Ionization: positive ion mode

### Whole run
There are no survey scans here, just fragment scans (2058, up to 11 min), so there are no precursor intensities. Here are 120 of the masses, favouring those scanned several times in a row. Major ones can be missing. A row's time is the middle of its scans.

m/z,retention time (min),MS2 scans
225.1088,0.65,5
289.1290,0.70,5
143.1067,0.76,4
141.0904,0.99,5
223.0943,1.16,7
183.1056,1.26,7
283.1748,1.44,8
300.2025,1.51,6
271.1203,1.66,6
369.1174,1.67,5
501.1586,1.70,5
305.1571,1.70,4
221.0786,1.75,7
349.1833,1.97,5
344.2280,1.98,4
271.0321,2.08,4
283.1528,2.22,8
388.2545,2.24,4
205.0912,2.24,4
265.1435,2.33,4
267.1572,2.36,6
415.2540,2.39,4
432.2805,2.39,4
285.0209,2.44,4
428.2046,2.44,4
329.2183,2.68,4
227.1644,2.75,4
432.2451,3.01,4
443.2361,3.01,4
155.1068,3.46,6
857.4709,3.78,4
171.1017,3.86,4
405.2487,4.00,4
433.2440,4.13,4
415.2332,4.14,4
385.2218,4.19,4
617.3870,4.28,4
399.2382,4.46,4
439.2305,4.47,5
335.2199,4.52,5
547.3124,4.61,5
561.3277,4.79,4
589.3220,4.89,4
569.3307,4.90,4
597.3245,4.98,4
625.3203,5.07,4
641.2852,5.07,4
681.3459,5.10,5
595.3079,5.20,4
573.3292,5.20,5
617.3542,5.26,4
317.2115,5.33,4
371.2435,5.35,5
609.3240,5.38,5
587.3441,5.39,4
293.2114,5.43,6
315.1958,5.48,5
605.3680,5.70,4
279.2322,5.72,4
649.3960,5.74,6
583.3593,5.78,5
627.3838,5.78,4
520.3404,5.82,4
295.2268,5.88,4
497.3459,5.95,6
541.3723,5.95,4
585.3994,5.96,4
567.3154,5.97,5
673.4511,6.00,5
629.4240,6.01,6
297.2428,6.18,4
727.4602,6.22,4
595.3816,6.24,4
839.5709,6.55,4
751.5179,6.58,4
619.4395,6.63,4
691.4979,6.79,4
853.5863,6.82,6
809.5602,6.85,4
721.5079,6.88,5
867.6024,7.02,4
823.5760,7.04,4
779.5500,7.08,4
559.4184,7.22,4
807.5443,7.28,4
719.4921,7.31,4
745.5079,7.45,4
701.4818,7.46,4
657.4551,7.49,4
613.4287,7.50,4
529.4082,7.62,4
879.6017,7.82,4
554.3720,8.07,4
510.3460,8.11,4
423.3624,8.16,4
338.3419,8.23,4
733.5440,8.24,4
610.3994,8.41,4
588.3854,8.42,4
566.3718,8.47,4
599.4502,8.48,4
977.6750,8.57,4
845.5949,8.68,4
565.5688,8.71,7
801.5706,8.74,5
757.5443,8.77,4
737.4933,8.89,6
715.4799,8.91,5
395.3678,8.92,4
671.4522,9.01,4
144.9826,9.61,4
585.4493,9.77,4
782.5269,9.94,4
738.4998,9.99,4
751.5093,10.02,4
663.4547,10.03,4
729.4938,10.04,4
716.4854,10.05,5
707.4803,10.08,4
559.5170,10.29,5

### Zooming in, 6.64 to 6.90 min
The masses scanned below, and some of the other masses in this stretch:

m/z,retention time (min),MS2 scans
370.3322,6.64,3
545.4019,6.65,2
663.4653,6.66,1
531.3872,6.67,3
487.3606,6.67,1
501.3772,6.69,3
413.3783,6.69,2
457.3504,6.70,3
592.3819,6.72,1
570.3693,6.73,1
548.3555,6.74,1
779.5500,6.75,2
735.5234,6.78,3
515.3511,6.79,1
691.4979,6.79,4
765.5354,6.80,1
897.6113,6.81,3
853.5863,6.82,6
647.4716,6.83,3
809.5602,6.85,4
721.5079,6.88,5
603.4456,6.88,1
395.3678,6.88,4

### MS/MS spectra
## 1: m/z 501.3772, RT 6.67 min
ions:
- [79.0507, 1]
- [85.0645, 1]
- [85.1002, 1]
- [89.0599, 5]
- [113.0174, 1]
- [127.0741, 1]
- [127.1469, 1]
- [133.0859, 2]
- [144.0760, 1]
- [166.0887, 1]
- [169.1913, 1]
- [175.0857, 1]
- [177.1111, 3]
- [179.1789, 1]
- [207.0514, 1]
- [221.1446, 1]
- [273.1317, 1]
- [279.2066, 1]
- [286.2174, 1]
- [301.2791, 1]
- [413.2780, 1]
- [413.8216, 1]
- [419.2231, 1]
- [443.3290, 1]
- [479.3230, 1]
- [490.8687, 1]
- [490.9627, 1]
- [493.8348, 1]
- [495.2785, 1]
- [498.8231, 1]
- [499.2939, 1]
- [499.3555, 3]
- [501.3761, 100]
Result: Tentative composition C26H54NaO7+. This scan alone may not settle the call.

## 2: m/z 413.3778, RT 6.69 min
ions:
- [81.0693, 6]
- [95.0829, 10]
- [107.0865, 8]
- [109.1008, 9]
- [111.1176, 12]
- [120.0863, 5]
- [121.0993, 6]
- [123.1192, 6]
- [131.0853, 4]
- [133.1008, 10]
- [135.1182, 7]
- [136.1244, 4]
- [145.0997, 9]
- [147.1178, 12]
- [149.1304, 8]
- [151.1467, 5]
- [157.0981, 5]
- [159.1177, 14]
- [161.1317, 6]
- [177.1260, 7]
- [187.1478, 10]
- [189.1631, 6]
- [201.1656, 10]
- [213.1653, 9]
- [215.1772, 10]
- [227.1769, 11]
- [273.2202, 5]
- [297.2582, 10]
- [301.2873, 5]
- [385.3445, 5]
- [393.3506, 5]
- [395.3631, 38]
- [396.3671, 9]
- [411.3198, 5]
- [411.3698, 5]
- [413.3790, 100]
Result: Tentative composition C29H49O+.

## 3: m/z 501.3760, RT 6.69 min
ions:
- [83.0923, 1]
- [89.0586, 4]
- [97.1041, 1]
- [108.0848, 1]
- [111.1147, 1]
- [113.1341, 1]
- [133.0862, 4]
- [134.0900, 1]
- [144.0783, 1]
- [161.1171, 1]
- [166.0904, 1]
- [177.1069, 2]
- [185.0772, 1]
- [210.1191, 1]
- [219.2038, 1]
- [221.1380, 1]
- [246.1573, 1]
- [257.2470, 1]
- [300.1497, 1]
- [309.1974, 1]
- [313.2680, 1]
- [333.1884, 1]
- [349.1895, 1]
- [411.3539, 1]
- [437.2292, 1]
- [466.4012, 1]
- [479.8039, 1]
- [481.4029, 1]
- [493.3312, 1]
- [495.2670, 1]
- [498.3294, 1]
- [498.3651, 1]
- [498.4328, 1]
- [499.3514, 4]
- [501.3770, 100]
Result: Tentative composition C26H54NaO7+. This scan alone may not settle the call.

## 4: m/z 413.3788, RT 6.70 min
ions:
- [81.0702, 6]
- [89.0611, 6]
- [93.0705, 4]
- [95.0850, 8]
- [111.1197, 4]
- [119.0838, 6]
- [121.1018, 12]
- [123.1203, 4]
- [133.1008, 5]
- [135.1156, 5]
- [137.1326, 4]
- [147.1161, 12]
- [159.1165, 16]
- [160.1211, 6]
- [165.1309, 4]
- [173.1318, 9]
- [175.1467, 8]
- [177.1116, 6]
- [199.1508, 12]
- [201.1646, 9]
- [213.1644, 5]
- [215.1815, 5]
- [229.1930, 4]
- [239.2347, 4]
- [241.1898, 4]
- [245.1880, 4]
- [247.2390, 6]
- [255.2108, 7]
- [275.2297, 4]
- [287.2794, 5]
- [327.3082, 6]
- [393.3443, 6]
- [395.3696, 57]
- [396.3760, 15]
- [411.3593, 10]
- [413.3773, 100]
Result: Tentative composition C29H49O+.

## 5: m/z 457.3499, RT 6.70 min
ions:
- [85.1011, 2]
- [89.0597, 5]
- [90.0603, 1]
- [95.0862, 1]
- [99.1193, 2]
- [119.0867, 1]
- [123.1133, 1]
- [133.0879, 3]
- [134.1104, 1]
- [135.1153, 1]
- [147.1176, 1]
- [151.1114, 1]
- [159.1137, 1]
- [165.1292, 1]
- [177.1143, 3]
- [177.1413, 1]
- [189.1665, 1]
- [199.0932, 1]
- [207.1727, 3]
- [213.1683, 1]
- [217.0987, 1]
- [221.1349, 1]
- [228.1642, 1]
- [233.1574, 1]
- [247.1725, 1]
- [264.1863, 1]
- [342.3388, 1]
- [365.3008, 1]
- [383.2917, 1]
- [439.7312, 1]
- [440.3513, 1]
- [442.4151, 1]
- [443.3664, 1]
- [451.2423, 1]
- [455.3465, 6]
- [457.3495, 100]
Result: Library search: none. Formula: undetermined. Fragments with one fitting formula: 151.1114 C10H15O+, 89.0597 C4H9O2+, 85.1011 C6H13+. Possible markers: 89.0597 (polyethylene glycol unit).

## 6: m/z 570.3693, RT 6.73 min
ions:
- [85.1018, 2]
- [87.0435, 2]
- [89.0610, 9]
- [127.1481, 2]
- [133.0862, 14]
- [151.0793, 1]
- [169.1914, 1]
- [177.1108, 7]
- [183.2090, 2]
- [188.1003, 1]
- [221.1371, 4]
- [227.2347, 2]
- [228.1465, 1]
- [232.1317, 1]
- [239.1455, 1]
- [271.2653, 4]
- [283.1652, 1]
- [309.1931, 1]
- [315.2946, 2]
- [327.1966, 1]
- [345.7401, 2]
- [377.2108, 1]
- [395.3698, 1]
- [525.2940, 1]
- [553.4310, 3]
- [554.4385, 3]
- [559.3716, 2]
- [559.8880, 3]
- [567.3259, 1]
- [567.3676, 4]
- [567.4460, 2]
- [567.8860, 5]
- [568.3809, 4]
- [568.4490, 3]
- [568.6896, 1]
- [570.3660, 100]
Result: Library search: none. Formula: undetermined. Fragments with one fitting formula: 133.0862 C6H13O3+, 127.1481 C9H19+, 87.0435 C4H7O2+. Possible markers: 133.0862 (polyethylene glycol unit).

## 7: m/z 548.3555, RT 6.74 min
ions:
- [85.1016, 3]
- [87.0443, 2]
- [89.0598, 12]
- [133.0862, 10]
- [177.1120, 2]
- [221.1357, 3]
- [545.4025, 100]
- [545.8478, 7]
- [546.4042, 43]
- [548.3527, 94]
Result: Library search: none. Formula: undetermined. Fragments with one fitting formula: 133.0862 C6H13O3+, 89.0598 C4H9O2+.

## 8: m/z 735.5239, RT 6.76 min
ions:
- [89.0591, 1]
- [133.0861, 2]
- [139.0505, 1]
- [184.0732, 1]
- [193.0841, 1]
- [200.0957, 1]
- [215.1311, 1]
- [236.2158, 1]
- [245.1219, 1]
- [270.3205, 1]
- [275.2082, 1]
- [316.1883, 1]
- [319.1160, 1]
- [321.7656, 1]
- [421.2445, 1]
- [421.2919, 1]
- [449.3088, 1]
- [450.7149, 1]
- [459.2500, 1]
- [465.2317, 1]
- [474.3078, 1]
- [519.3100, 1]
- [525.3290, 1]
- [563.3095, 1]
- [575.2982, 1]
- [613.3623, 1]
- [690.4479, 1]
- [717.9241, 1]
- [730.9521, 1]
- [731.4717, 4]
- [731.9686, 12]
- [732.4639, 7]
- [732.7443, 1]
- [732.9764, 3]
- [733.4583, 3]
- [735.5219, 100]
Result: Tentative composition C37H76NaO12+. Another ion of the same compound would help confirm this.

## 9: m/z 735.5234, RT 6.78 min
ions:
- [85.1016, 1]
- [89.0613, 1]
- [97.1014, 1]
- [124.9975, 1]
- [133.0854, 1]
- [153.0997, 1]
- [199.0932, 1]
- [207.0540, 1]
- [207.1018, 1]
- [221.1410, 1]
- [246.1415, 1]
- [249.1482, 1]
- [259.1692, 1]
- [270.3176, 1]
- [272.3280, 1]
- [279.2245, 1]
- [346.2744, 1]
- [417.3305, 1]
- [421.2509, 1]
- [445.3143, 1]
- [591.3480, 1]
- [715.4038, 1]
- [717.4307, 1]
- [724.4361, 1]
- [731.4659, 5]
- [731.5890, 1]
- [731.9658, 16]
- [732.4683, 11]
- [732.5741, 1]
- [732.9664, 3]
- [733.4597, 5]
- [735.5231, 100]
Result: Tentative composition C37H76NaO12+. Another ion of the same compound would help confirm this.

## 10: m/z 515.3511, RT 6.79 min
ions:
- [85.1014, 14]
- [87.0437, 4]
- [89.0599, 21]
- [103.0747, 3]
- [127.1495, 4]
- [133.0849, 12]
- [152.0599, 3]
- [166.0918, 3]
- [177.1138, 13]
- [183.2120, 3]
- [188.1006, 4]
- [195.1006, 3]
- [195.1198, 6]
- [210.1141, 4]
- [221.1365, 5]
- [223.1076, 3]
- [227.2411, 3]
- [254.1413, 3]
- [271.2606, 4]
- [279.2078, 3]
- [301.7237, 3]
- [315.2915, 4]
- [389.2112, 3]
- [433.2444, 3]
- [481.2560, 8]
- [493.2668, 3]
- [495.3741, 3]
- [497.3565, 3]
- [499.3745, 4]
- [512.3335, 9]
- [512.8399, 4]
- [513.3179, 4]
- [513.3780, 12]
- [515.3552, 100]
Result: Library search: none. Formula: undetermined. Fragments with one fitting formula: 89.0599 C4H9O2+, 87.0437 C4H7O2+, 85.1014 C6H13+. Possible markers: 89.0599 (polyethylene glycol unit).

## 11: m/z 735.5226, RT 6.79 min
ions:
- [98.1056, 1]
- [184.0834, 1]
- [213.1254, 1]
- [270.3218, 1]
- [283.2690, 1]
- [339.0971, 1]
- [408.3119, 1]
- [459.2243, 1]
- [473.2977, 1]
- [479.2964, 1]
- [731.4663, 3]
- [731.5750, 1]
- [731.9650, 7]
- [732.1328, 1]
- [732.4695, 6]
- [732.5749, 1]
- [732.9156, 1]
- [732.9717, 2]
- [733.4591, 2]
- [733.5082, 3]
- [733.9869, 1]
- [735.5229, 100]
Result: Tentative composition C37H76NaO12+. Another ion of the same compound would help confirm this.

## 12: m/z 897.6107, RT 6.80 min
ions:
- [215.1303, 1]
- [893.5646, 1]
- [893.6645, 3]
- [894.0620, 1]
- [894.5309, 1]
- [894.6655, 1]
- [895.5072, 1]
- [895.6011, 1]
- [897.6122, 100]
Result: Tentative composition C44H90NaO16+. Another ion of the same compound would help confirm this.

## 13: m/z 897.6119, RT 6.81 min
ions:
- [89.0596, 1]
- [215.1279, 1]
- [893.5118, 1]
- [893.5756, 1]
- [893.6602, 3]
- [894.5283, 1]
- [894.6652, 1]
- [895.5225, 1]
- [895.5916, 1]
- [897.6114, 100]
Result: Tentative composition C44H90NaO16+. Another ion of the same compound would help confirm this.

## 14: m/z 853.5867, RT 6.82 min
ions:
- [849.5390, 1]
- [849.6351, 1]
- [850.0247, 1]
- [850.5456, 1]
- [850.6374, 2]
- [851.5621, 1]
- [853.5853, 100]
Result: Tentative composition C42H86NaO15+. Another ion of the same compound would help confirm this.

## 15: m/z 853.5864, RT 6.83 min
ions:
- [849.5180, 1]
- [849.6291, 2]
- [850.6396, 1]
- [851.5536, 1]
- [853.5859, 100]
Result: Tentative composition C42H86NaO15+. Another ion of the same compound would help confirm this.

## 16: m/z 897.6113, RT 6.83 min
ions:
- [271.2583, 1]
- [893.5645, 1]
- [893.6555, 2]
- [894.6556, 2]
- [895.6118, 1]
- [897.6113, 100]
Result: Tentative composition C44H90NaO16+. Another ion of the same compound would help confirm this.

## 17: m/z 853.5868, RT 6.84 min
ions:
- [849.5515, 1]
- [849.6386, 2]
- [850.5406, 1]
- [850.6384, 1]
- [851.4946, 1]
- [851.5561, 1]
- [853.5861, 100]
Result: Tentative composition C42H86NaO15+. Another ion of the same compound would help confirm this.

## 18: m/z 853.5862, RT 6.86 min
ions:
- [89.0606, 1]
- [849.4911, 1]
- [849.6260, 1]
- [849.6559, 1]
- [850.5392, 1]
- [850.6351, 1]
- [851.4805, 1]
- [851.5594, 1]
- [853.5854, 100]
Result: Tentative composition C42H86NaO15+. Another ion of the same compound would help confirm this.

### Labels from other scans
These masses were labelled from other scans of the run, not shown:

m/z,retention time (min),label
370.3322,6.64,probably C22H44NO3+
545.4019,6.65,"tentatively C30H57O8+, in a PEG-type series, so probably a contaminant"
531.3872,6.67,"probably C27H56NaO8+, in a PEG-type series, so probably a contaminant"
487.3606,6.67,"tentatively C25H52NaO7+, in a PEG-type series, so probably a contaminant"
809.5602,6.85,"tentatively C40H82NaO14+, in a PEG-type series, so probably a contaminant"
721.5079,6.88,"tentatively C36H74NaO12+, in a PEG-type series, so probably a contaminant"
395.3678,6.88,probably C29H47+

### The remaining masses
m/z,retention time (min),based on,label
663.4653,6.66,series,"likely a PEG-type polymer or detergent, in a series with steps of C2H4O"
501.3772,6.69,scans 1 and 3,"tentatively C26H54NaO7+, in a PEG-type series, so probably a contaminant"
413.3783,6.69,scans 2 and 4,tentatively C29H49O+
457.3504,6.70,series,"likely a PEG-type polymer or detergent, in a series with steps of C2H4O"
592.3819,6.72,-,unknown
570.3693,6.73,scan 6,unknown
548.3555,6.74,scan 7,unknown
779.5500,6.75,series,"likely a PEG-type polymer or detergent, in a series with steps of C2H4O"
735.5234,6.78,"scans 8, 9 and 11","tentatively C37H76NaO12+, in a PEG-type series, so probably a contaminant"
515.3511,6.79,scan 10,unknown
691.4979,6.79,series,"likely a PEG-type polymer or detergent, in a series with steps of C2H4O"
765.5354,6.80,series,"likely a PEG-type polymer or detergent, in a series with steps of C2H4O"
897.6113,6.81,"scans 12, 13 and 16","tentatively C44H90NaO16+, in a PEG-type series, so probably a contaminant"
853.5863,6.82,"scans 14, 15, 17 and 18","tentatively C42H86NaO15+, in a PEG-type series, so probably a contaminant"
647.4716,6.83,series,"likely a PEG-type polymer or detergent, in a series with steps of C2H4O"
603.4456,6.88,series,"likely a PEG-type polymer or detergent, in a series with steps of C2H4O"